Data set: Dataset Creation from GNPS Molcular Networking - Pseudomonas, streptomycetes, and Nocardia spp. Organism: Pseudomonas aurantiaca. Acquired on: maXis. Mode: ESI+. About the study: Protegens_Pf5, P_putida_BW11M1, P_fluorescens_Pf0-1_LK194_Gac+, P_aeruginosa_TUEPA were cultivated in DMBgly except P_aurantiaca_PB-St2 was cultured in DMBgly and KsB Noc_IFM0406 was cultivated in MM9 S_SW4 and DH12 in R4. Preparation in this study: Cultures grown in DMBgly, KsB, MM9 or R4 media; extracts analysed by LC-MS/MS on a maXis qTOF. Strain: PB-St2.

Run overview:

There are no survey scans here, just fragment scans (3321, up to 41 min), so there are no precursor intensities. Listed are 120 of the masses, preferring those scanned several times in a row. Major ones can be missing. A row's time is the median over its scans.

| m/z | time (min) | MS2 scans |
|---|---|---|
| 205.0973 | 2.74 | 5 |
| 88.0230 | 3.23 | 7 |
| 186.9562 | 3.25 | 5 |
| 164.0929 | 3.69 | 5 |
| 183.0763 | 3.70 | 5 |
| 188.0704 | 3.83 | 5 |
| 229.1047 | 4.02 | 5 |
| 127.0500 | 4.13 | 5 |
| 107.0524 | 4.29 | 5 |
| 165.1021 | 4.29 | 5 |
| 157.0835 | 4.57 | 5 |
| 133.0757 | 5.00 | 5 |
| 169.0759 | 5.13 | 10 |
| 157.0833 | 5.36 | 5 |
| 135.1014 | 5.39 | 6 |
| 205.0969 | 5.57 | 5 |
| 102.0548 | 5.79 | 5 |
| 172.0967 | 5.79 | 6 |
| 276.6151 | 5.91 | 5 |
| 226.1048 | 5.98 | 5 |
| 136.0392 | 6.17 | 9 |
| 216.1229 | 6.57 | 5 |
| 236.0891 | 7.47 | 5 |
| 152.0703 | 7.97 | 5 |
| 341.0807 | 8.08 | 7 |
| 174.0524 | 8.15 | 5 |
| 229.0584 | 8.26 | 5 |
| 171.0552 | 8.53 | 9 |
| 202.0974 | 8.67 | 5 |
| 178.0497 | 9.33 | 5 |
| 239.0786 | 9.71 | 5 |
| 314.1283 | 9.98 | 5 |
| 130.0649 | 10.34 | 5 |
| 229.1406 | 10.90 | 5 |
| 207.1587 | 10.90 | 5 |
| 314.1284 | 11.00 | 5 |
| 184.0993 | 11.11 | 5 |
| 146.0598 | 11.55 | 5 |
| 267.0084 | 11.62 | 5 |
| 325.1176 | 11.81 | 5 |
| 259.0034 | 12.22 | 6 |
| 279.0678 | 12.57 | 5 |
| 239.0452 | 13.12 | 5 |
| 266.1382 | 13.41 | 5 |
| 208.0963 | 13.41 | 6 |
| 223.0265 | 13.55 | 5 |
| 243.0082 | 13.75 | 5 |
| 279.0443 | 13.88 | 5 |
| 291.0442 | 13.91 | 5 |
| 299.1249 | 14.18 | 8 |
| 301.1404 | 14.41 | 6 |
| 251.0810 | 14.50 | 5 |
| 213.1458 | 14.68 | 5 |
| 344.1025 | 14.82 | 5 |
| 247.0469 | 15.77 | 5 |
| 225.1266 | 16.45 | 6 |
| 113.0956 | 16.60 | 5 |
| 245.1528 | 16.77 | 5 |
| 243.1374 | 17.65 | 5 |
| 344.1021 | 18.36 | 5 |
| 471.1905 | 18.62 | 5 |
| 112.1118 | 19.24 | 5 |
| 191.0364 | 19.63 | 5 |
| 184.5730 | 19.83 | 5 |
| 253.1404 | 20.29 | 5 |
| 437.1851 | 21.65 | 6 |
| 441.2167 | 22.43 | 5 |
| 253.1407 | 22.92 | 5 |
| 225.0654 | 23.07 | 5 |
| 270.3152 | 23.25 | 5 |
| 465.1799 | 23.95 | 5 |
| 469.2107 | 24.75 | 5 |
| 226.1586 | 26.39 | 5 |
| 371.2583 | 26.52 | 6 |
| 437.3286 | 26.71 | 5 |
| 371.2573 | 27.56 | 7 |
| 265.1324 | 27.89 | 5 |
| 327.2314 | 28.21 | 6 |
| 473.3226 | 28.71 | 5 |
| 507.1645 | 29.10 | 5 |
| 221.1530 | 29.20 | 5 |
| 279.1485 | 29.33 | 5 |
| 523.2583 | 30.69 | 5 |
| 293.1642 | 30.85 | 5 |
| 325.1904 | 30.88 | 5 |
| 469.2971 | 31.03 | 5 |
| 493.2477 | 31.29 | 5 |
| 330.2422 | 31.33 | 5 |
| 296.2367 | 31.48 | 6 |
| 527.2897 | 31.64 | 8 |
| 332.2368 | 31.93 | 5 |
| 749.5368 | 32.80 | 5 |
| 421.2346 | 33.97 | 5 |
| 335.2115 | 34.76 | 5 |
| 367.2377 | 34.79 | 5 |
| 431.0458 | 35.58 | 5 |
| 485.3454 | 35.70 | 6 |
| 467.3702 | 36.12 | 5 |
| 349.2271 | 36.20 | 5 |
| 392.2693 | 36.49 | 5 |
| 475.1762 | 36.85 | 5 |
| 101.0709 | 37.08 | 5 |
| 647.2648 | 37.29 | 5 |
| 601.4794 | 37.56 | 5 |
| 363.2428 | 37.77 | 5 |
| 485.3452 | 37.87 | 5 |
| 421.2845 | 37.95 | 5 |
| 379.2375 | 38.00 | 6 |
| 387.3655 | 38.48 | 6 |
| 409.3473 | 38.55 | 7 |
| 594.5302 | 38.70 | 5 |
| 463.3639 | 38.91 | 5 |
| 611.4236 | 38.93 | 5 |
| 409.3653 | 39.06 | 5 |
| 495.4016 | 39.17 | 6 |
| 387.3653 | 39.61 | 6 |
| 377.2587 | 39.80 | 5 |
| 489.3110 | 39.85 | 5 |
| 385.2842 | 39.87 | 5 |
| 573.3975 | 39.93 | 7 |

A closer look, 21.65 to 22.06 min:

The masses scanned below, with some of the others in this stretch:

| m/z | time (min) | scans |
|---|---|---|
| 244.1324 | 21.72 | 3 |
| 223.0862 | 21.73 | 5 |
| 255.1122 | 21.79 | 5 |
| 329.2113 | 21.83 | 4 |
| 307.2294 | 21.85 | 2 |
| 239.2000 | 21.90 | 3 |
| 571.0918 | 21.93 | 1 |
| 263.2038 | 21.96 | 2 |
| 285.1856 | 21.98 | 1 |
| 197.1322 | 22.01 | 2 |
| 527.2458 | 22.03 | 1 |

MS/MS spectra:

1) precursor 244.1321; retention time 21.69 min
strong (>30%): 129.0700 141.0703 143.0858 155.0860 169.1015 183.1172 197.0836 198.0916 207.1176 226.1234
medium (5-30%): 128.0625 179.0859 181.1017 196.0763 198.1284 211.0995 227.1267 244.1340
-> Likely formula C15H17NO2 ([M+H]+, ion C15H18NO2+).
Assigned peaks:
  128.0625 C10H8+•
  129.0700 C10H9+ (C5H9NO2 lost)
  141.0703 C11H9+ (C4H9NO2 lost)
  143.0858 C11H11+ (C4H7NO2 lost)
  155.0860 C12H11+ (C3H7NO2 lost)
  169.1015 C13H13+ (C2H5NO2 lost)
  179.0859 C14H11+
  181.1017 C14H13+ (CH5NO2 lost)
  183.1172 C14H15+ (CH3NO2 lost)
  196.0763 C13H10NO+
  197.0836 C13H11NO+•
  198.0916 C13H12NO+ (C2H6O lost)
  198.1284 C14H16N+ (CH2O2 lost)
  211.0995 C14H13NO+•
  226.1234 C15H16NO+ (H2O lost)
  244.1340 C15H18NO2+ (precursor)

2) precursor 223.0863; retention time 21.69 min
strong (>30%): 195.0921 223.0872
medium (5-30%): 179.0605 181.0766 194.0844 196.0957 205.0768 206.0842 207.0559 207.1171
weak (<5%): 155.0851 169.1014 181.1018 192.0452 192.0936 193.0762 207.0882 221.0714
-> Composition C14H11N2O+; not identified further.
Assigned peaks:
  155.0851 C12H11+ (C2N2O lost)
  179.0605 C12H7N2+ (C2H4O lost)
  181.0766 C12H9N2+ (C2H2O lost)
  193.0762 C13H9N2+ (CH2O lost)
  194.0844 C13H10N2+•
  195.0921 C13H11N2+ (CO lost)
  205.0768 C14H9N2+ (H2O lost)
  206.0842 C14H10N2+•
  207.0559 C13H7N2O+ (CH4 lost)
  223.0872 C14H11N2O+ (precursor)

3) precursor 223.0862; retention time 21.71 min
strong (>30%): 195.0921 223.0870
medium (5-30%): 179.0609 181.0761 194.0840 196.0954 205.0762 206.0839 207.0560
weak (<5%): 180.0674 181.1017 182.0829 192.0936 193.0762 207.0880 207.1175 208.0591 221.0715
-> Composition C14H11N2O+; not identified further.
Assigned peaks:
  179.0609 C12H7N2+ (C2H4O lost)
  181.0761 C12H9N2+ (C2H2O lost)
  193.0762 C13H9N2+ (CH2O lost)
  194.0840 C13H10N2+•
  195.0921 C13H11N2+ (CO lost)
  205.0762 C14H9N2+ (H2O lost)
  206.0839 C14H10N2+•
  207.0560 C13H7N2O+ (CH4 lost)
  223.0870 C14H11N2O+ (precursor)

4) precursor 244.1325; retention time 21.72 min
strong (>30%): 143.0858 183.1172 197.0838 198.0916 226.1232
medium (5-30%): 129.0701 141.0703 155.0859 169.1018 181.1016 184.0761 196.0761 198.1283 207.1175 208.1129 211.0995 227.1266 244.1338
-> Likely formula C15H17NO2 ([M+H]+, ion C15H18NO2+).
Assigned peaks:
  129.0701 C10H9+ (C5H9NO2 lost)
  141.0703 C11H9+ (C4H9NO2 lost)
  143.0858 C11H11+ (C4H7NO2 lost)
  155.0859 C12H11+ (C3H7NO2 lost)
  169.1018 C13H13+ (C2H5NO2 lost)
  181.1016 C14H13+ (CH5NO2 lost)
  183.1172 C14H15+ (CH3NO2 lost)
  184.0761 C12H10NO+ (C3H8O lost)
  196.0761 C13H10NO+
  197.0838 C13H11NO+•
  198.0916 C13H12NO+ (C2H6O lost)
  198.1283 C14H16N+ (CH2O2 lost)
  208.1129 C15H14N+ (2 H2O lost)
  211.0995 C14H13NO+•
  226.1232 C15H16NO+ (H2O lost)
  244.1338 C15H18NO2+ (precursor)

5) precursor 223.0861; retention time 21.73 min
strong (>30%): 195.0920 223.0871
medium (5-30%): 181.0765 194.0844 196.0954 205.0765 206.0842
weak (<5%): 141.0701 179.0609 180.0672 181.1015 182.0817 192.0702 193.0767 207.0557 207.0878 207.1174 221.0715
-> Composition C14H11N2O+; not identified further.
Assigned peaks:
  179.0609 C12H7N2+ (C2H4O lost)
  181.0765 C12H9N2+ (C2H2O lost)
  193.0767 C13H9N2+ (CH2O lost)
  194.0844 C13H10N2+•
  195.0920 C13H11N2+ (CO lost)
  205.0765 C14H9N2+ (H2O lost)
  206.0842 C14H10N2+•
  207.0557 C13H7N2O+ (CH4 lost)
  223.0871 C14H11N2O+ (precursor)

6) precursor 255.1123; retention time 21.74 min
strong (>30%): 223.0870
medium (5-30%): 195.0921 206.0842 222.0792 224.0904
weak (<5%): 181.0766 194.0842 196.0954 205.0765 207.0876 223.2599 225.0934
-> Likely formula C15H14N2O2 ([M+H]+, ion C15H15N2O2+).
Assigned peaks:
  195.0921 C13H11N2+ (C2H4O2 lost)
  206.0842 C14H10N2+•
  223.0870 C14H11N2O+ (CH4O lost)

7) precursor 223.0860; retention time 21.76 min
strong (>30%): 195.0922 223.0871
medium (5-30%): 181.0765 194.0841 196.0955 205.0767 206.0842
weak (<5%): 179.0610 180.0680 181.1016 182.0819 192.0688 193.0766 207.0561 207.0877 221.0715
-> Composition C14H11N2O+; not identified further.
Assigned peaks:
  179.0610 C12H7N2+ (C2H4O lost)
  181.0765 C12H9N2+ (C2H2O lost)
  193.0766 C13H9N2+ (CH2O lost)
  194.0841 C13H10N2+•
  195.0922 C13H11N2+ (CO lost)
  205.0767 C14H9N2+ (H2O lost)
  206.0842 C14H10N2+•
  207.0561 C13H7N2O+ (CH4 lost)
  223.0871 C14H11N2O+ (precursor)

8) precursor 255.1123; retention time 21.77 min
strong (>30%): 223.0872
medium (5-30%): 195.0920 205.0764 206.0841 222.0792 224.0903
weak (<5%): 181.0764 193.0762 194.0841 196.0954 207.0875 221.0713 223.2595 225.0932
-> Likely formula C15H14N2O2 ([M+H]+, ion C15H15N2O2+).
Assigned peaks:
  195.0920 C13H11N2+ (C2H4O2 lost)
  205.0764 C14H9N2+
  206.0841 C14H10N2+•
  222.0792 C14H10N2O+•
  223.0872 C14H11N2O+ (CH4O lost)

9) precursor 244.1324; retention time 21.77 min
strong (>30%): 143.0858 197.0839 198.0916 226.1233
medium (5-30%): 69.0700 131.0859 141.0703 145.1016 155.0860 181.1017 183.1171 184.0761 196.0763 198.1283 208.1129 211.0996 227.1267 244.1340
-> Likely formula C15H17NO2 ([M+H]+, ion C15H18NO2+).
Assigned peaks:
  69.0700 C5H9+ (C10H9NO2 lost)
  131.0859 C10H11+ (C5H7NO2 lost)
  141.0703 C11H9+ (C4H9NO2 lost)
  143.0858 C11H11+ (C4H7NO2 lost)
  145.1016 C11H13+ (C4H5NO2 lost)
  155.0860 C12H11+ (C3H7NO2 lost)
  181.1017 C14H13+ (CH5NO2 lost)
  183.1171 C14H15+ (CH3NO2 lost)
  184.0761 C12H10NO+ (C3H8O lost)
  196.0763 C13H10NO+
  197.0839 C13H11NO+•
  198.0916 C13H12NO+ (C2H6O lost)
  198.1283 C14H16N+ (CH2O2 lost)
  208.1129 C15H14N+ (2 H2O lost)
  211.0996 C14H13NO+•
  226.1233 C15H16NO+ (H2O lost)
  244.1340 C15H18NO2+ (precursor)

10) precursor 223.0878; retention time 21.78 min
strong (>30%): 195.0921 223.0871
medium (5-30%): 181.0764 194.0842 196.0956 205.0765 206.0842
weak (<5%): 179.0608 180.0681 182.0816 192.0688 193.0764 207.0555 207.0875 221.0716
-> Likely formula C14H10N2O ([M+H]+, ion C14H11N2O+).
Assigned peaks:
  179.0608 C12H7N2+ (C2H4O lost)
  181.0764 C12H9N2+ (C2H2O lost)
  193.0764 C13H9N2+ (CH2O lost)
  194.0842 C13H10N2+•
  195.0921 C13H11N2+ (CO lost)
  205.0765 C14H9N2+ (H2O lost)
  206.0842 C14H10N2+•
  223.0871 C14H11N2O+ (precursor)

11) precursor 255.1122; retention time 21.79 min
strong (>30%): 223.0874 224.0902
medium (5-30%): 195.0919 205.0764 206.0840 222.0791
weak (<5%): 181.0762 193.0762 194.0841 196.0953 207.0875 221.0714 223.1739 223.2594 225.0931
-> Likely formula C15H14N2O2 ([M+H]+, ion C15H15N2O2+).
Assigned peaks:
  195.0919 C13H11N2+ (C2H4O2 lost)
  205.0764 C14H9N2+
  206.0840 C14H10N2+•
  222.0791 C14H10N2O+•
  223.0874 C14H11N2O+ (CH4O lost)

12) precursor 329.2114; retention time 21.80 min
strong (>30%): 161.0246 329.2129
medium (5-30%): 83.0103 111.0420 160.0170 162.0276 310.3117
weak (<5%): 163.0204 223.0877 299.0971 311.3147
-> Tentatively 2-(2-dodecylsulfinylethoxy)ethanol, CCCCCCCCCCCCS(=O)CCOCCO or a related isomer (C16H34O3S, [M+Na]+). Likely class: Organooxygen compounds.
Assigned peaks:
  83.0103 C2H4NaO2+
  111.0420 C4H8NaO2+
  329.2129 C16H34NaO3S+ (precursor)

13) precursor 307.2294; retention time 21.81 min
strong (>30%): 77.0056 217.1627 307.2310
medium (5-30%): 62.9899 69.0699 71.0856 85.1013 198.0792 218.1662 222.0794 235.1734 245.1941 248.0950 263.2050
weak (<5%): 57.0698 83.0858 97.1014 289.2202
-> Comes out with scan 12, and the two masses fit one molecule, C16H34O3S, as [M+Na]+ there and [M+H]+ here. Tentatively 2-(2-dodecylsulfinylethoxy)ethanol, CCCCCCCCCCCCS(=O)CCOCCO or a related isomer (C16H34O3S, [M+H]+).
Assigned peaks:
  57.0698 C4H9+
  62.9899 CH3OS+
  69.0699 C5H9+
  71.0856 C5H11+
  77.0056 C2H5OS+
  83.0858 C6H11+
  85.1013 C6H13+
  97.1014 C7H13+
  217.1627 C12H25OS+ (C4H10O2 lost)
  235.1734 C12H27O2S+ (C4H8O lost)
  245.1941 C14H29OS+ (C2H6O2 lost)
  263.2050 C14H31O2S+ (C2H4O lost)
  289.2202 C16H33O2S+ (H2O lost)
  307.2310 C16H35O3S+ (precursor)
Ranked candidates for C16H34O3S [M+H]+:
  2-(2-dodecylsulfinylethoxy)ethanol, CCCCCCCCCCCCS(=O)CCOCCO: 46%
  other: 54%

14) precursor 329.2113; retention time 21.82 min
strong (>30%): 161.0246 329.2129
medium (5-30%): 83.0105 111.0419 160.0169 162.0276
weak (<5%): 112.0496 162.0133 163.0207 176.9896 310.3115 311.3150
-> Tentatively 2-(2-dodecylsulfinylethoxy)ethanol, CCCCCCCCCCCCS(=O)CCOCCO or a related isomer (C16H34O3S, [M+Na]+).
Assigned peaks:
  83.0105 C2H4NaO2+
  111.0419 C4H8NaO2+
  329.2129 C16H34NaO3S+ (precursor)

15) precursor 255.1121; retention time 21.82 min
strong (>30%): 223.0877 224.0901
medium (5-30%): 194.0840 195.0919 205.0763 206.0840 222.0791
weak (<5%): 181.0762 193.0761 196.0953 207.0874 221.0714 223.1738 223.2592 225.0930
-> Likely formula C15H14N2O2 ([M+H]+, ion C15H15N2O2+).
Assigned peaks:
  195.0919 C13H11N2+ (C2H4O2 lost)
  205.0763 C14H9N2+
  206.0840 C14H10N2+•
  222.0791 C14H10N2O+•
  223.0877 C14H11N2O+ (CH4O lost)

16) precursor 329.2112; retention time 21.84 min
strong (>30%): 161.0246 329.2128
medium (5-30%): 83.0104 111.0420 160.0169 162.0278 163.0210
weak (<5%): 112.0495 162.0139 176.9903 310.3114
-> Tentatively 2-(2-dodecylsulfinylethoxy)ethanol, CCCCCCCCCCCCS(=O)CCOCCO or a related isomer (C16H34O3S, [M+Na]+).
Assigned peaks:
  83.0104 C2H4NaO2+
  111.0420 C4H8NaO2+
  329.2128 C16H34NaO3S+ (precursor)

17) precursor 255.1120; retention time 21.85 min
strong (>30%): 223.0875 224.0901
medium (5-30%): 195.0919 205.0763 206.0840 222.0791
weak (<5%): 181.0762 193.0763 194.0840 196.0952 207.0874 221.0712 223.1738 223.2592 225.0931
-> Likely formula C15H14N2O2 ([M+H]+, ion C15H15N2O2+).
Assigned peaks:
  195.0919 C13H11N2+ (C2H4O2 lost)
  205.0763 C14H9N2+
  206.0840 C14H10N2+•
  222.0791 C14H10N2O+•
  223.0875 C14H11N2O+ (CH4O lost)

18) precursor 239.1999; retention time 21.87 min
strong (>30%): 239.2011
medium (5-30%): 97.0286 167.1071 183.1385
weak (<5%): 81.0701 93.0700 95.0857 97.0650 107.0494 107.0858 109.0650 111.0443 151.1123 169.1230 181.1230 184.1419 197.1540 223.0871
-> Likely formula C15H26O2 ([M+H]+, ion C15H27O2+).
Assigned peaks:
  81.0701 C6H9+ (C9H18O2 lost)
  93.0700 C7H9+ (C8H18O2 lost)
  95.0857 C7H11+ (C8H16O2 lost)
  97.0286 C5H5O2+ (C10H22 lost)
  97.0650 C6H9O+ (C9H18O lost)
  107.0494 C7H7O+
  107.0858 C8H11+ (C7H16O2 lost)
  109.0650 C7H9O+ (C8H18O lost)
  111.0443 C6H7O2+ (C9H20 lost)
  151.1123 C10H15O+ (C5H12O lost)
  167.1071 C10H15O2+ (C5H12 lost)
  169.1230 C10H17O2+ (C5H10 lost)
  181.1230 C11H17O2+ (C4H10 lost)
  183.1385 C11H19O2+ (C4H8 lost)
  197.1540 C12H21O2+ (C3H6 lost)
  239.2011 C15H27O2+ (precursor)

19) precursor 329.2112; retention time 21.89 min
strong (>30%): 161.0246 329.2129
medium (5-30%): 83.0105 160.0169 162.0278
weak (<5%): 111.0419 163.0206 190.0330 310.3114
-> Tentatively 2-(2-dodecylsulfinylethoxy)ethanol, CCCCCCCCCCCCS(=O)CCOCCO or a related isomer (C16H34O3S, [M+Na]+).
Assigned peaks:
  83.0105 C2H4NaO2+
  111.0419 C4H8NaO2+
  329.2129 C16H34NaO3S+ (precursor)

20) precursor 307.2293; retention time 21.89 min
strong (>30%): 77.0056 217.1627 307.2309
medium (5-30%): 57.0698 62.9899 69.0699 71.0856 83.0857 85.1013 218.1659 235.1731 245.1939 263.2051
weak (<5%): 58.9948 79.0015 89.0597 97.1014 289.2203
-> Appears at about the same time as scan 12, and the two masses fit one molecule, C16H34O3S, as [M+Na]+ there and [M+H]+ here. Tentatively 2-(2-dodecylsulfinylethoxy)ethanol, CCCCCCCCCCCCS(=O)CCOCCO or a related isomer (C16H34O3S, [M+H]+).
Assigned peaks:
  57.0698 C4H9+
  62.9899 CH3OS+
  69.0699 C5H9+
  71.0856 C5H11+
  77.0056 C2H5OS+
  83.0857 C6H11+
  85.1013 C6H13+
  97.1014 C7H13+
  217.1627 C12H25OS+ (C4H10O2 lost)
  235.1731 C12H27O2S+ (C4H8O lost)
  245.1939 C14H29OS+ (C2H6O2 lost)
  263.2051 C14H31O2S+ (C2H4O lost)
  289.2203 C16H33O2S+ (H2O lost)
  307.2309 C16H35O3S+ (precursor)
Ranked candidates for C16H34O3S [M+H]+:
  2-(2-dodecylsulfinylethoxy)ethanol, CCCCCCCCCCCCS(=O)CCOCCO: 46%
  other: 54%

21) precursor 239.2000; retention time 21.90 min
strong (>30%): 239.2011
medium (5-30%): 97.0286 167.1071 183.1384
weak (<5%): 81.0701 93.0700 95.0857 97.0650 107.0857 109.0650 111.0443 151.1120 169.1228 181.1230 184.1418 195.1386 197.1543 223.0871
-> Likely formula C15H26O2 ([M+H]+, ion C15H27O2+).
Assigned peaks:
  81.0701 C6H9+ (C9H18O2 lost)
  93.0700 C7H9+ (C8H18O2 lost)
  95.0857 C7H11+ (C8H16O2 lost)
  97.0286 C5H5O2+ (C10H22 lost)
  97.0650 C6H9O+ (C9H18O lost)
  107.0857 C8H11+ (C7H16O2 lost)
  109.0650 C7H9O+ (C8H18O lost)
  111.0443 C6H7O2+ (C9H20 lost)
  151.1120 C10H15O+ (C5H12O lost)
  167.1071 C10H15O2+ (C5H12 lost)
  169.1228 C10H17O2+ (C5H10 lost)
  181.1230 C11H17O2+ (C4H10 lost)
  183.1384 C11H19O2+ (C4H8 lost)
  195.1386 C12H19O2+ (C3H8 lost)
  197.1543 C12H21O2+ (C3H6 lost)
  239.2011 C15H27O2+ (precursor)

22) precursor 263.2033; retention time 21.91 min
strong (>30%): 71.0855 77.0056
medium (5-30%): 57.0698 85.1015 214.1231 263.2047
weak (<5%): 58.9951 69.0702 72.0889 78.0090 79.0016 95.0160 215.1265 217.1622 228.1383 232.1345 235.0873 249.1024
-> By mass alone: 85.1015 C6H13+, 71.0855 C5H11+, 57.0698 C4H9+. Formula candidates: C14H31O2S+, score 0.19.

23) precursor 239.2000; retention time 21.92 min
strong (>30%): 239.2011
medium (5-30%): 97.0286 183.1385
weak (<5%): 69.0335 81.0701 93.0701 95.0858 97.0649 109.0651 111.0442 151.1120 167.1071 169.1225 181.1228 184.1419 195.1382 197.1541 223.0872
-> Likely formula C15H26O2 ([M+H]+, ion C15H27O2+).
Assigned peaks:
  69.0335 C4H5O+ (C11H22O lost)
  81.0701 C6H9+ (C9H18O2 lost)
  93.0701 C7H9+ (C8H18O2 lost)
  95.0858 C7H11+ (C8H16O2 lost)
  97.0286 C5H5O2+ (C10H22 lost)
  97.0649 C6H9O+ (C9H18O lost)
  109.0651 C7H9O+ (C8H18O lost)
  111.0442 C6H7O2+ (C9H20 lost)
  151.1120 C10H15O+ (C5H12O lost)
  167.1071 C10H15O2+ (C5H12 lost)
  169.1225 C10H17O2+ (C5H10 lost)
  181.1228 C11H17O2+ (C4H10 lost)
  183.1385 C11H19O2+ (C4H8 lost)
  195.1382 C12H19O2+ (C3H8 lost)
  197.1541 C12H21O2+ (C3H6 lost)
  239.2011 C15H27O2+ (precursor)

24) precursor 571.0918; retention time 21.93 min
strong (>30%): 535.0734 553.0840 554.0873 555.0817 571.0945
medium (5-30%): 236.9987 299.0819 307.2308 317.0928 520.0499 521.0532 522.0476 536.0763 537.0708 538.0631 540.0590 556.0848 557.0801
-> Mass differences fit H2O to 553.0840, 2 H2O to 535.0734.

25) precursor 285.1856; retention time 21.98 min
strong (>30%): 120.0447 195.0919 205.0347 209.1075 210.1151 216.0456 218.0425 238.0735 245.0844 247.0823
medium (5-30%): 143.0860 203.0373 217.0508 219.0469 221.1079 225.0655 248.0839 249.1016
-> By mass alone: 143.0860 C11H11+.

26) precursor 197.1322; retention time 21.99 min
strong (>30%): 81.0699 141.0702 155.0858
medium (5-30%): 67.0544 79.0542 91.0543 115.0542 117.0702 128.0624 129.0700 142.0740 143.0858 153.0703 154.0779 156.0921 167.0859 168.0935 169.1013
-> Composition C15H17+; not identified further.
Assigned peaks:
  67.0544 C5H7+ (C10H10 lost)
  79.0542 C6H7+ (C9H10 lost)
  81.0699 C6H9+ (C9H8 lost)
  91.0543 C7H7+ (C8H10 lost)
  115.0542 C9H7+ (C6H10 lost)
  117.0702 C9H9+ (C6H8 lost)
  128.0624 C10H8+•
  129.0700 C10H9+ (C5H8 lost)
  141.0702 C11H9+ (C4H8 lost)
  143.0858 C11H11+ (C4H6 lost)
  153.0703 C12H9+ (C3H8 lost)
  154.0779 C12H10+•
  155.0858 C12H11+ (C3H6 lost)
  167.0859 C13H11+ (C2H6 lost)
  168.0935 C13H12+•
  169.1013 C13H13+ (C2H4 lost)

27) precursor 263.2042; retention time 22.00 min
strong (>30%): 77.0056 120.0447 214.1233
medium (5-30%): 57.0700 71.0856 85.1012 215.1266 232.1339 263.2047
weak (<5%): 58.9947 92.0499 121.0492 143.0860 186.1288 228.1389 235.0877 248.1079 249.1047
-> By mass alone: 85.1012 C6H13+, 71.0856 C5H11+, 57.0700 C4H9+.

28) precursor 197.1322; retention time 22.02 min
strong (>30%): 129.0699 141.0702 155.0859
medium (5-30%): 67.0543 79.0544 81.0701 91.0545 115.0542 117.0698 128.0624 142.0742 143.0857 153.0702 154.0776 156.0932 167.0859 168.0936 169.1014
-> Composition C15H17+; not identified further.
Assigned peaks:
  67.0543 C5H7+ (C10H10 lost)
  79.0544 C6H7+ (C9H10 lost)
  81.0701 C6H9+ (C9H8 lost)
  91.0545 C7H7+ (C8H10 lost)
  115.0542 C9H7+ (C6H10 lost)
  117.0698 C9H9+ (C6H8 lost)
  128.0624 C10H8+•
  129.0699 C10H9+ (C5H8 lost)
  141.0702 C11H9+ (C4H8 lost)
  143.0857 C11H11+ (C4H6 lost)
  153.0702 C12H9+ (C3H8 lost)
  154.0776 C12H10+•
  155.0859 C12H11+ (C3H6 lost)
  156.0932 C12H12+•
  167.0859 C13H11+ (C2H6 lost)
  168.0936 C13H12+•
  169.1014 C13H13+ (C2H4 lost)

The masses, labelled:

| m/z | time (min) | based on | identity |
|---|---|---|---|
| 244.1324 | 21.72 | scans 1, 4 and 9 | probably C15H17NO2 [M+H]+ |
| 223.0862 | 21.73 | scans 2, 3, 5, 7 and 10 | probably C14H10N2O [M+H]+ |
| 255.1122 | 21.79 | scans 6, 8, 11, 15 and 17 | probably C15H14N2O2 [M+H]+ |
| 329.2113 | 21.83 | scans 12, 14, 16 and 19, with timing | probably [M+Na]+ of the molecule that gives 307.2294 (tentatively 2-(2-dodecylsulfinylethoxy)ethanol or an isomer) |
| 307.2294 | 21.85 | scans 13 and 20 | tentatively 2-(2-dodecylsulfinylethoxy)ethanol or an isomer, C16H34O3S [M+H]+ |
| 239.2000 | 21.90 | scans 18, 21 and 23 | probably C15H26O2 [M+H]+ |
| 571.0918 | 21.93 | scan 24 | unlabelled |
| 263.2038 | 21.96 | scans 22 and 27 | unlabelled |
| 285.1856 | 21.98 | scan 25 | unlabelled |
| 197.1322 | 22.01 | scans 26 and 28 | C15H17+ |
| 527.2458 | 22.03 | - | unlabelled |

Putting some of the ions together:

- At 21.85 min, 2 masses probably come from one molecule, tentatively 2-(2-dodecylsulfinylethoxy)ethanol or an isomer (C16H34O3S): 307.2294 [M+H]+ and 329.2113 [M+Na]+.